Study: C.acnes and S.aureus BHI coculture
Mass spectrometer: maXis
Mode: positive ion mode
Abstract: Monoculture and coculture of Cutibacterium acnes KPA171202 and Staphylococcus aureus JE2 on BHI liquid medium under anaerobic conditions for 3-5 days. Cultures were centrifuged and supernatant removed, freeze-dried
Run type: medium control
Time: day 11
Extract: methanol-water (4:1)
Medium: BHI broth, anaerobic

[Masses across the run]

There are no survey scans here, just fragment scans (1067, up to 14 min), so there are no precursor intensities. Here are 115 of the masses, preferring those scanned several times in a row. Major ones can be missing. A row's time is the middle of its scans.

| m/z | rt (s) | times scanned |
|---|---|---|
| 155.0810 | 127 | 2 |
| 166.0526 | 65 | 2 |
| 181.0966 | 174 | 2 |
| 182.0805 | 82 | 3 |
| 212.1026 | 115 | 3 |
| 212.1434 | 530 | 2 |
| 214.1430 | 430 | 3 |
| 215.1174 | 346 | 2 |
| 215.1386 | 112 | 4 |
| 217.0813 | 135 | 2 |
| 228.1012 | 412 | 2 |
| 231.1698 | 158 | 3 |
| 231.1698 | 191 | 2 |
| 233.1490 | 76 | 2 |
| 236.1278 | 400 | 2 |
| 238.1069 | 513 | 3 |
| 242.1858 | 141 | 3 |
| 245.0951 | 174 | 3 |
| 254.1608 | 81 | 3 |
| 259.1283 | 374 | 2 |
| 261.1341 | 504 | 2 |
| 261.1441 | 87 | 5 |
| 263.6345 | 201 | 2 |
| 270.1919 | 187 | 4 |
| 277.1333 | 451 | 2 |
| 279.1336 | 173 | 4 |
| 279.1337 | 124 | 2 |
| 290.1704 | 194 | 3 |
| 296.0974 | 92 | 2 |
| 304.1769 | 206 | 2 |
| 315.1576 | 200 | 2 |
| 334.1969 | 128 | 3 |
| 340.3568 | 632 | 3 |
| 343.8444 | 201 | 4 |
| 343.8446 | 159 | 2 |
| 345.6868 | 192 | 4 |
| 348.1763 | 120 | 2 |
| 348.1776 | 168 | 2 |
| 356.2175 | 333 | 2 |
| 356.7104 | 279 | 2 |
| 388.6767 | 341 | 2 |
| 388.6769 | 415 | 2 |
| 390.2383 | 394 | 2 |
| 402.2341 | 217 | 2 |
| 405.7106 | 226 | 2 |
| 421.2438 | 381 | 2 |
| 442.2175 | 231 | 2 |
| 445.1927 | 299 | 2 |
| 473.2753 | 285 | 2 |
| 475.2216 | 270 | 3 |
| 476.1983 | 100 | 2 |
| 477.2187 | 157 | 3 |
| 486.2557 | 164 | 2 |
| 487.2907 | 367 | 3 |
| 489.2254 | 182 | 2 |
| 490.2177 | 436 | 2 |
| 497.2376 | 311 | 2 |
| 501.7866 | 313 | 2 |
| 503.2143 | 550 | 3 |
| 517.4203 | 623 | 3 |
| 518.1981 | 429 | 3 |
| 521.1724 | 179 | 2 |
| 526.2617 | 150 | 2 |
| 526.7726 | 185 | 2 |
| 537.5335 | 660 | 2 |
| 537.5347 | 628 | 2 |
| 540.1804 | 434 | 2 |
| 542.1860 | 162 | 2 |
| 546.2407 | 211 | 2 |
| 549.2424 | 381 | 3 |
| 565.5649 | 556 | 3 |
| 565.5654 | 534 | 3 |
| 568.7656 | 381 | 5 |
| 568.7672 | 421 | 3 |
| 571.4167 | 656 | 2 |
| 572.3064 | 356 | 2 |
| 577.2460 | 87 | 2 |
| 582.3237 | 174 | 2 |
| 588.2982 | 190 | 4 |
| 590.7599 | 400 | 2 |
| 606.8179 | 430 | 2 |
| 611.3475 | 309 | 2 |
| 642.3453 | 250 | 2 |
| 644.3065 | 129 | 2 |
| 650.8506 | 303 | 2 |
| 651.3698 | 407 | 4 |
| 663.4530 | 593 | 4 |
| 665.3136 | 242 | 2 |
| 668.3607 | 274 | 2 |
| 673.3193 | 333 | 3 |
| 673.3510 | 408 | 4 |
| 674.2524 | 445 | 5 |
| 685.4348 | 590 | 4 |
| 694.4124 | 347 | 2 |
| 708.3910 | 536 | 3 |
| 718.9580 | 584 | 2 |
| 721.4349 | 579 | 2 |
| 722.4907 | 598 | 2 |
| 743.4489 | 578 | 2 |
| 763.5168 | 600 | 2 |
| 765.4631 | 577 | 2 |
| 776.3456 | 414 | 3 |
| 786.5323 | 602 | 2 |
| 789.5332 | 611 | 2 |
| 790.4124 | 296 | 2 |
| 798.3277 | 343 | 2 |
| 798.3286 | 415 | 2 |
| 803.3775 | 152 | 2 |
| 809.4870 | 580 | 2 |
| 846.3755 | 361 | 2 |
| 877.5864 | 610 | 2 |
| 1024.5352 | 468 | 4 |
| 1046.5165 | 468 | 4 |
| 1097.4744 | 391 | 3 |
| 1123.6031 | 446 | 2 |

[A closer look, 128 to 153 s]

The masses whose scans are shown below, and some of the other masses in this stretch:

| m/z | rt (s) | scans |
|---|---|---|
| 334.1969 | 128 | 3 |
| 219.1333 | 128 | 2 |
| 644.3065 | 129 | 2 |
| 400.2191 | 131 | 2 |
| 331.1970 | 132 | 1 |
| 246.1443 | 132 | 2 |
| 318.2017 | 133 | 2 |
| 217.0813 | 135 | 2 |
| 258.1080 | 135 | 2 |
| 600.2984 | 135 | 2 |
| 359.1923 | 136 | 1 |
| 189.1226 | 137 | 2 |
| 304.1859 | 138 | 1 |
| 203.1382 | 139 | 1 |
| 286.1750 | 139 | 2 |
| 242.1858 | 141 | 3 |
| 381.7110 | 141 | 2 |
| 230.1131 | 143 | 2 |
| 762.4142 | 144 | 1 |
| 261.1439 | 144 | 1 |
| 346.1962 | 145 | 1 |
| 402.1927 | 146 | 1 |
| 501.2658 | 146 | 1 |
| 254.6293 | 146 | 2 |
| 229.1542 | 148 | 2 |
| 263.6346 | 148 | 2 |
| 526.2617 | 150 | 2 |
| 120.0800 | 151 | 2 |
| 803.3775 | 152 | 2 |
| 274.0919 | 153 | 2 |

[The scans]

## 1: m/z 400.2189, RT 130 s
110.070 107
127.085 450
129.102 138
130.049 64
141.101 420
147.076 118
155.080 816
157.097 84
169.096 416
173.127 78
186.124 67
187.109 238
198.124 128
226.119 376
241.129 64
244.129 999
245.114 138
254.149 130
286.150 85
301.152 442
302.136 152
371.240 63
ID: Ion C17H30N5O6+, likely [M+H]+ of C17H29N5O6; structure open. Estimated probability 0.96. Class: Polypeptides.
Peak assignments:
- 110.070 C5H8N3+
- 127.085 C6H11N2O+
- 129.102 C6H13N2O+
- 130.049 C5H8NO3+
- 141.101 C7H13N2O+
- 147.076 C5H11N2O3+
- 155.080 C7H11N2O2+
- 157.097 C7H13N2O2+
- 169.096 C8H13N2O2+
- 173.127 C8H17N2O2+
- 186.124 C8H16N3O2+
- 187.109 C11H13N3+•
- 198.124 C9H16N3O2+
- 226.119 C12H18O4+•
- 241.129 C10H17N4O3+
- 254.149 C12H20N3O3+
- 286.150 C11H20N5O4+
- 302.136 C15H18N4O3+•
Possible structures for C17H29N5O6 [M+H]+ (probability):
- CC(NC(=O)C1CCCN1C(=O)CNC(=O)C(N)C(C)C)C(=O)NCC(=O)O (in silico) 23%
- something else 77%

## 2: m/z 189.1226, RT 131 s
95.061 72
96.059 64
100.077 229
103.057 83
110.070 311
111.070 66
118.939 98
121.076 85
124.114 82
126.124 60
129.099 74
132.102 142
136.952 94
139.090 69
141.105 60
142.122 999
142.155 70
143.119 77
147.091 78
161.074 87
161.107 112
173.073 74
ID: Ion C8H17N2O3+, likely [M+H]+ of C8H16N2O3; structure open.

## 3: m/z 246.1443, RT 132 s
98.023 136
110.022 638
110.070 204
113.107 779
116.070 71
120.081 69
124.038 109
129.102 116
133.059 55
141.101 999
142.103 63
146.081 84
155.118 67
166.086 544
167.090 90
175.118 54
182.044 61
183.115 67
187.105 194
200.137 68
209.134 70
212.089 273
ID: [M+H]+ of C10H19N3O4; a weak lead is Asn-Leu, CC(C)CC(NC(=O)C(N)CC(N)=O)C(=O)O or something close to it. Estimated probability 0.61. Class: Carboxylic acids and derivatives.
Peak assignments:
- 98.023 C4H4NO2+
- 110.022 C5H4NO2+
- 110.070 C5H8N3+
- 113.107 C6H13N2+
- 116.070 C5H10NO2+
- 120.081 C8H10N+
- 129.102 C6H13N2O+
- 133.059 C4H9N2O3+
- 141.101 C7H13N2O+
- 146.081 C6H12NO3+
- 155.118 C8H15N2O+ (loss of C2H5NO3)
- 166.086 C9H12NO2+

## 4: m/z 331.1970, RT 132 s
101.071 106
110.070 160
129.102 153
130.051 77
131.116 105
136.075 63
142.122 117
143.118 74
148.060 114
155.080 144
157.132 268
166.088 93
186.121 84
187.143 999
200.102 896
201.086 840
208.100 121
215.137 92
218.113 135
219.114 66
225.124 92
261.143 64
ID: Ion C14H27N4O5+, likely [M+H]+ of C14H26N4O5; structure open. Estimated probability 0.85.
Peak assignments:
- 101.071 C4H9N2O+
- 110.070 C5H8N3+
- 129.102 C6H13N2O+
- 136.075 C8H10NO+
- 142.122 C8H16NO+
- 143.118 C7H15N2O+
- 148.060 C5H10NO4+
- 157.132 C8H17N2O+
- 187.143 C9H19N2O2+
- 200.102 C8H14N3O3+
- 201.086 C8H13N2O4+
- 215.137 C10H19N2O3+
- 218.113 C8H16N3O4+
- 261.143 C11H21N2O5+ (loss of C3H6N2)

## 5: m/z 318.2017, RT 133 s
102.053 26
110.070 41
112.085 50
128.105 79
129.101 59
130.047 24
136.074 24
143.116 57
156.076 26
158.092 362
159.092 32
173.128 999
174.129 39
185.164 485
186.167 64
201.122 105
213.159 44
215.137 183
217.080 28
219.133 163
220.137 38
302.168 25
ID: Ion C14H28N3O5+, likely [M+H]+ of C14H27N3O5; structure open. Estimated probability 0.99.
Peak assignments:
- 110.070 C5H8N3+
- 129.101 C6H13N2O+
- 158.092 C6H12N3O2+
- 173.128 C8H17N2O2+
- 185.164 C10H21N2O+
- 201.122 C9H17N2O3+
- 213.159 C11H21N2O2+
- 215.137 C10H19N2O3+
- 219.133 C9H19N2O4+ (loss of C5H9NO)

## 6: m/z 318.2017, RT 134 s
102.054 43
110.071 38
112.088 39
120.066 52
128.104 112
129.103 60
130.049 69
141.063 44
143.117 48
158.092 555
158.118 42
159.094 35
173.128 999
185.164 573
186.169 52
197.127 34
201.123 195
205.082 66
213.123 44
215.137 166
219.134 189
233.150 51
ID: Ion C14H28N3O5+, likely [M+H]+ of C14H27N3O5; structure open. Estimated probability 0.98.
Peak assignments:
- 102.054 C4H8NO2+
- 120.066 C4H10NO3+
- 130.049 C5H8NO3+
- 143.117 C7H15N2O+
- 158.092 C6H12N3O2+
- 173.128 C8H17N2O2+
- 185.164 C10H21N2O+
- 201.123 C9H17N2O3+
- 213.123 C10H17N2O3+
- 215.137 C10H19N2O3+

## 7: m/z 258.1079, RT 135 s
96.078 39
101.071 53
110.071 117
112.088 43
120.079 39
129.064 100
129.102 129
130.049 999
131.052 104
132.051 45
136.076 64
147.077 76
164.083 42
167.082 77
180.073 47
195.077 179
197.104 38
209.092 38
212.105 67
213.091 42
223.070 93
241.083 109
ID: Ion C10H16N3O5+, likely [M+H]+ of C10H15N3O5; structure open. Estimated probability 0.84. Class: Carboxylic acids and derivatives.
Peak assignments:
- 101.071 C4H9N2O+
- 110.071 C5H8N3+
- 129.102 C6H13N2O+
- 130.049 C5H8NO3+
- 147.077 C5H11N2O3+
- 223.070 C10H11N2O4+ (loss of H2O + NH3)
Possible structures for C10H17N3O6 [M+H-H2O]+ (probability):
- gamma-Glutamylglutamine, NC(=O)CCC(NC(=O)CCC(N)C(=O)O)C(=O)O 11%
- something else 89%

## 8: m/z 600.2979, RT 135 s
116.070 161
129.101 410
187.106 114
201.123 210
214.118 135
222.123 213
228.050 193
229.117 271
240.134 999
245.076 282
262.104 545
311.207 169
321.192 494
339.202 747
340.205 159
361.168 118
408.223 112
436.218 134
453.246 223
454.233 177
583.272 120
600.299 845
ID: Ion C25H42N7O10+, likely [M+H]+ of C25H41N7O10; structure open. Estimated probability 0.98.
Peak assignments:
- 116.070 C5H10NO2+
- 129.101 C6H13N2O+
- 201.123 C9H17N2O3+
- 214.118 C9H16N3O3+
- 222.123 C11H16N3O2+
- 229.117 C10H17N2O4+
- 240.134 C11H18N3O3+
- 262.104 C10H12N7O2+
- 311.207 C15H27N4O3+
- 408.223 C19H30N5O5+
- 436.218 C20H30N5O6+
- 600.299 C25H42N7O10+ (precursor)
Possible structures for C25H41N7O10 [M+H]+ (probability):
- CC(C)C(NC(=O)C(CCCCN)NC(=O)C1CCC(=O)N1)C(=O)NC(CC(N)=O)C(=O)NC(CCC(=O)O)C(=O)O (in silico) 15%
- something else 85%

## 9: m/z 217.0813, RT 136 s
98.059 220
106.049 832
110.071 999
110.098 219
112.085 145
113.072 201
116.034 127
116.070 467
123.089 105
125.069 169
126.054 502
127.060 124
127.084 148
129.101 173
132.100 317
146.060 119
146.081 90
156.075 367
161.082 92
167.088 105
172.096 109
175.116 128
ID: Composition C8H13N2O5+; not identified further. A better scan would help confirm this.

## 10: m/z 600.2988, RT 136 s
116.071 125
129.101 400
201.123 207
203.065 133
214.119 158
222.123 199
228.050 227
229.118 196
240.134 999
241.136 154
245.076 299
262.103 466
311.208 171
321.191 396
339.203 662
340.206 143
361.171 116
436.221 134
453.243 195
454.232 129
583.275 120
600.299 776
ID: Ion C25H42N7O10+, likely [M+H]+ of C25H41N7O10; structure open. Estimated probability 0.98. Class: Peptidomimetics.
Peak assignments:
- 116.071 C5H10NO2+
- 129.101 C6H13N2O+
- 201.123 C9H17N2O3+
- 203.065 C7H11N2O5+
- 222.123 C11H16N3O2+
- 240.134 C11H18N3O3+
- 262.103 C10H12N7O2+
- 321.191 C16H25N4O3+
- 436.221 C23H28N6O3+•
- 454.232 C23H30N6O4+•
- 600.299 C25H42N7O10+ (precursor)
Possible structures for C25H41N7O10 [M+H]+ (probability):
- CC(C)C(NC(=O)C(CCCCN)NC(=O)C1CCC(=O)N1)C(=O)NC(CC(N)=O)C(=O)NC(CCC(=O)O)C(=O)O (in silico) 15%
- something else 85%

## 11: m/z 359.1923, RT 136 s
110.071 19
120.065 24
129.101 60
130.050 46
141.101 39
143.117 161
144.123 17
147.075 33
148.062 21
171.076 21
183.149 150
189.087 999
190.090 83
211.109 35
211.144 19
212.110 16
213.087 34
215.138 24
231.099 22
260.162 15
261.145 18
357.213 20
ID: Low-mass fragments fit 143.117 C7H15N2O+. Ranked ion formulas (unconfirmed): C15H27N4O6+ 0.20.

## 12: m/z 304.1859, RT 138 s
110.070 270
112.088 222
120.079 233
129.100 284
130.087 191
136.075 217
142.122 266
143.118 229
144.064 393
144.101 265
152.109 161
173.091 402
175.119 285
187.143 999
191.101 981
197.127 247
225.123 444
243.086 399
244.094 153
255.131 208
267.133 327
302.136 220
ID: Ion C13H26N3O5+, likely [M+H]+ of C13H25N3O5; structure open. A better scan would help confirm this. Estimated probability 0.89.
Peak assignments:
- 110.070 C5H8N3+
- 136.075 C8H10NO+
- 142.122 C8H16NO+
- 143.118 C7H15N2O+
- 144.064 C6H10NO3+
- 144.101 C7H14NO2+
- 173.091 C7H13N2O3+
- 187.143 C9H19N2O2+
- 191.101 C7H15N2O4+
- 197.127 C10H17N2O2+

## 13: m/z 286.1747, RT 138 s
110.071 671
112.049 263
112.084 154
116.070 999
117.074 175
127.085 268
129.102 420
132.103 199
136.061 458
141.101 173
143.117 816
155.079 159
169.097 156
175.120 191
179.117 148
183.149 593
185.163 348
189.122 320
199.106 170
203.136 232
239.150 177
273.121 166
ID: Best ion formula, uncertain: C13H24N3O4+. A better scan would help confirm this. Estimated probability 0.83.
Peak assignments:
- 110.071 C5H8N3+
- 112.049 C4H6N3O+
- 116.070 C5H10NO2+
- 129.102 C6H13N2O+
- 141.101 C7H13N2O+
- 143.117 C7H15N2O+
- 169.097 C8H13N2O2+
- 179.117 C10H15N2O+
- 183.149 C10H19N2O+
- 189.122 C8H17N2O3+ (loss of C5H7NO)
- 199.106 C9H15N2O3+ (loss of C4H9NO)
Possible structures for C13H23N3O4 [M+H]+ (probability):
- CC(C)CC(N)C(=O)NCC(=O)N1CCCC1C(=O)O 13%
- Gly-Leu-Pro, CC(C)CC(NC(=O)CN)C(=O)N1CCCC1C(=O)O 9%
- Val-Ala-Pro, CC(NC(=O)C(N)C(C)C)C(=O)N1CCCC1C(=O)O 5%
- Gly-Ile-Pro, CCC(C)C(NC(=O)CN)C(=O)N1CCCC1C(=O)O 5%
- Ala-Val-Pro, CC(N)C(=O)NC(C(=O)N1CCCC1C(=O)O)C(C)C 5%
- something else 63%

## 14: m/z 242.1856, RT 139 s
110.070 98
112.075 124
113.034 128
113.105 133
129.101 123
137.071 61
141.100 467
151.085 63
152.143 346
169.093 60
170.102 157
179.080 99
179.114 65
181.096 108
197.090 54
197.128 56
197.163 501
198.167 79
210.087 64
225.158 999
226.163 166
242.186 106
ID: Losses from the precursor: NH3 to 225.158, CH3NO to 197.163. Low-mass fragments fit 170.102 C6H12N5O+, 152.143 C10H18N+, 113.034 C4H5N2O2+, 112.075 C6H10NO+, 110.070 C5H8N3+.

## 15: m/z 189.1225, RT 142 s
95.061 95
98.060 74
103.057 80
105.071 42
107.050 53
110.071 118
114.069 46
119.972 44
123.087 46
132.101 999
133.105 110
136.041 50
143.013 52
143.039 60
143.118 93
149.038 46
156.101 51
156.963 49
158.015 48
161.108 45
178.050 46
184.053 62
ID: Ion C8H17N2O3+, likely [M+H]+ of C8H16N2O3; structure open. Estimated probability 0.92. Class: Carboxylic acids and derivatives.
Peak assignments:
- 95.061 C5H7N2+
- 98.060 C5H8NO+ (loss of C3H9NO2)
- 132.101 C6H14NO2+ (loss of C2H3NO)
Possible structures for C8H16N2O3 [M+H]+ (probability):
- Gly-Leu, CC(C)CC(NC(=O)CN)C(=O)O 43%
- Gly-Ile, CCC(C)C(NC(=O)CN)C(=O)O 5%
- H-Gly-NLE-OH, CCCCC(NC(=O)CN)C(=O)O 3%
- something else 49%

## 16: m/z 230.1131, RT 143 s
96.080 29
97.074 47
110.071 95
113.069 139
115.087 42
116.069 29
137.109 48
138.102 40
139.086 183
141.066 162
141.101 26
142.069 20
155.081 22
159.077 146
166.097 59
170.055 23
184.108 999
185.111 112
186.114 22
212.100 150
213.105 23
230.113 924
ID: Ion C9H16N3O4+, likely [M+H]+ of C9H15N3O4; structure open. Estimated probability 0.94. Class: Carboxylic acids and derivatives.
Peak assignments:
- 110.071 C5H8N3+
- 113.069 C5H9N2O+
- 115.087 C5H11N2O+
- 139.086 C7H11N2O+ (loss of C2H5NO3)
- 159.077 C6H11N2O3+ (loss of C3H5NO)
- 166.097 C8H12N3O+ (loss of CH2O2 + H2O)
- 184.108 C8H14N3O2+ (loss of CH2O2)
- 230.113 C9H16N3O4+ (precursor)

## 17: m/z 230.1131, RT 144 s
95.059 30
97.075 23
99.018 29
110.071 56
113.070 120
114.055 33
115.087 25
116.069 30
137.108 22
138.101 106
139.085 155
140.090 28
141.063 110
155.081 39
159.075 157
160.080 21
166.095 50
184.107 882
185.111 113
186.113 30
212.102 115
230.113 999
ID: Ion C9H16N3O4+, likely [M+H]+ of C9H15N3O4; structure open. Estimated probability 0.95. Class: Carboxylic acids and derivatives.
Peak assignments:
- 110.071 C5H8N3+
- 113.070 C5H9N2O+
- 155.081 C7H11N2O2+ (loss of C2H5NO2)
- 159.075 C6H11N2O3+ (loss of C3H5NO)
- 184.107 C8H14N3O2+ (loss of CH2O2)
- 212.102 C9H14N3O3+ (loss of H2O)
- 230.113 C9H16N3O4+ (precursor)

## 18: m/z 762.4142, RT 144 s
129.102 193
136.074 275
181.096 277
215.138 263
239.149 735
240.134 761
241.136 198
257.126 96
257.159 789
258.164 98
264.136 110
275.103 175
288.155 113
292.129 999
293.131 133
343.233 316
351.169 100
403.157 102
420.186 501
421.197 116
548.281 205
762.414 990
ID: Ion C35H56N9O10+, likely [M+H]+ of C35H55N9O10; structure open. Estimated probability 0.90. Class: Polypeptides.
Peak assignments:
- 129.102 C6H13N2O+
- 136.074 C6H8N4+•
- 181.096 C9H13N2O2+
- 215.138 C10H19N2O3+
- 239.149 C11H19N4O2+
- 240.134 C11H18N3O3+
- 257.159 C11H21N4O3+
- 264.136 C18H18NO+
- 275.103 C15H11N6+
- 351.169 C21H23N2O3+
- 403.157 C18H27O10+
- 762.414 C35H56N9O10+ (precursor)
Possible structures for C35H55N9O10 [M+H]+ (probability):
- CC(C)C(NC(=O)C1CCCN1C(=O)C(CCCCN)NC(=O)C(CCC(N)=O)NC(=O)C(CCC(N)=O)NC(=O)C(N)Cc1ccc(O)cc1)C(=O)O (in silico) 21%
- something else 79%

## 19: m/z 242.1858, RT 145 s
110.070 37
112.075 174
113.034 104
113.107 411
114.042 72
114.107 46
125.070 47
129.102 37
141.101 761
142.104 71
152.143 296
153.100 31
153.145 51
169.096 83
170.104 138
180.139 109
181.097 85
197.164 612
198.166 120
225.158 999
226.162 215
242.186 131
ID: Ion C12H24N3O2+, likely [M+H]+ of C12H23N3O2; structure open. Estimated probability 0.85.
Peak assignments:
- 112.075 C6H10NO+
- 113.034 C4H5N2O2+
- 113.107 C6H13N2+
- 125.070 C6H9N2O+
- 141.101 C7H13N2O+
- 152.143 C10H18N+ (loss of C2H6N2O2)
- 169.096 C8H13N2O2+ (loss of C4H11N)
- 197.164 C11H21N2O+ (loss of CH3NO)
- 225.158 C12H21N2O2+ (loss of NH3)
- 242.186 C12H24N3O2+ (precursor)
Possible structures for C12H23N3O2 [M+H]+ (probability):
- 3-(4-aminobutyl)-6-(2-methylpropyl)piperazine-2,5-dione, CC(C)CC1NC(=O)C(CCCCN)NC1=O 25%
- 3-(4-aminobutyl)-6-[(2S)-butan-2-yl]piperazine-2,5-dione, CCC(C)C1NC(=O)C(CCCCN)NC1=O (in silico) 6%
- something else 69%

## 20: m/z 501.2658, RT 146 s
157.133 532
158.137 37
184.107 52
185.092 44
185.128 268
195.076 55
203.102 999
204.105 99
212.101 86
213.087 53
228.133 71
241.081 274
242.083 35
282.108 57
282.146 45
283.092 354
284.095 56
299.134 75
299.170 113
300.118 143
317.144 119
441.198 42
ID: Ion C21H37N6O8+, likely [M+H]+ of C21H36N6O8; structure open. Estimated probability 0.99. Class: Polypeptides.
Peak assignments:
- 157.133 C8H17N2O+
- 184.107 C8H14N3O2+
- 185.092 C8H13N2O3+
- 185.128 C9H17N2O2+
- 195.076 C9H11N2O3+
- 203.102 C8H15N2O4+
- 213.087 C10H9N6+
- 228.133 C10H18N3O3+
- 283.092 C12H15N2O6+
- 299.134 C12H19N4O5+
- 300.118 C12H18N3O6+
- 317.144 C12H21N4O6+
Possible structures for C21H36N6O8 [M+H]+ (probability):
- CC(C)CC(NC(=O)C(C)N)C(=O)NC(CC(N)=O)C(=O)N1CCCC1C(=O)NC(CO)C(=O)O (in silico) 7%
- CCC(C)C(NC(=O)C(C)N)C(=O)NC(CC(N)=O)C(=O)N1CCCC1C(=O)NC(CO)C(=O)O (in silico) 4%
- something else 89%

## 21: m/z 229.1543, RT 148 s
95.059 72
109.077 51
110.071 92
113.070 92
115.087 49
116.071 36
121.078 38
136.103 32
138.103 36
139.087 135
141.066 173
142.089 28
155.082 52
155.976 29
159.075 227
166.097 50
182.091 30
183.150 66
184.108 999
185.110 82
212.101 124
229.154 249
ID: Composition C11H21N2O3+; not identified further. May be an in-source fragment. Estimated probability 0.93.
Peak assignments:
- 95.059 C5H7N2+
- 113.070 C5H9N2O+
- 139.087 C7H11N2O+ (loss of C4H10O2)
- 155.082 C7H11N2O2+ (loss of C4H10O)
- 159.075 C6H11N2O3+ (loss of C5H10)
- 229.154 C11H21N2O3+ (precursor)

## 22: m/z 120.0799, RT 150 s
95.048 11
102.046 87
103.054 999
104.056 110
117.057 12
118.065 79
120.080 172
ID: Composition C8H10N+; not identified further. Estimated probability 0.92.
Peak assignments:
- 103.054 C8H7+ (loss of NH3)
- 120.080 C8H10N+ (precursor)

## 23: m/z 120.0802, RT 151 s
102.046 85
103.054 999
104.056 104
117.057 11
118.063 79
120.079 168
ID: Composition C8H10N+; not identified further. Estimated probability 0.92.
Peak assignments:
- 103.054 C8H7+ (loss of NH3)
- 120.079 C8H10N+ (precursor)

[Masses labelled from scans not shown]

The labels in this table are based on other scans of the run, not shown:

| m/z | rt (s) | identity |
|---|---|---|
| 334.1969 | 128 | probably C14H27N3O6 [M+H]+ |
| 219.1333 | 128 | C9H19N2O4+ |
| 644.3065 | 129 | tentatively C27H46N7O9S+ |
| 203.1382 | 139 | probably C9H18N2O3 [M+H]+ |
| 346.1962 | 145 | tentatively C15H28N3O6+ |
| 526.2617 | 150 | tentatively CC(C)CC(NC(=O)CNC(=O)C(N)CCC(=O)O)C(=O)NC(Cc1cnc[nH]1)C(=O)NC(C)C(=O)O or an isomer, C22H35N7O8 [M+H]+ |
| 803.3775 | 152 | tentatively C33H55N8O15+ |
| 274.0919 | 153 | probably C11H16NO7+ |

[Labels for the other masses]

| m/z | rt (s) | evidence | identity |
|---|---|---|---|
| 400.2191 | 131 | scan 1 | probably C17H29N5O6 [M+H]+ |
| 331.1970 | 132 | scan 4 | probably C14H26N4O5 [M+H]+ |
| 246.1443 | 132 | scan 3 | tentatively Asn-Leu or an isomer, C10H19N3O4 [M+H]+ |
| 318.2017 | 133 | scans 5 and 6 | probably C14H27N3O5 [M+H]+ |
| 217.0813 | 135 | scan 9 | probably C8H13N2O5+ |
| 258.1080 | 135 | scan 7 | probably C10H15N3O5 [M+H]+ |
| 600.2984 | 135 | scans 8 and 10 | probably C25H41N7O10 [M+H]+ |
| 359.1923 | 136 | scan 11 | unassigned |
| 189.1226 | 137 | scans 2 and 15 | probably C8H16N2O3 [M+H]+ |
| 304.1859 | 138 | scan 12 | probably C13H25N3O5 [M+H]+ |
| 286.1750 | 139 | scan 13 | tentatively C13H24N3O4+ |
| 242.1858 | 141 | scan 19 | probably C12H23N3O2 [M+H]+ |
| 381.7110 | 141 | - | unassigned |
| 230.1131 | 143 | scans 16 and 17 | probably C9H15N3O4 [M+H]+ |
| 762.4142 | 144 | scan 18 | probably C35H55N9O10 [M+H]+ |
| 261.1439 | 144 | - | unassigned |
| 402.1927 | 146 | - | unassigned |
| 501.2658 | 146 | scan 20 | probably C21H36N6O8 [M+H]+ |
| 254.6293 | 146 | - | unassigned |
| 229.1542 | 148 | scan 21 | probably C11H21N2O3+ |
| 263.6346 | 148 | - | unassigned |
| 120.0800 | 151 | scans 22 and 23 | C8H10N+ |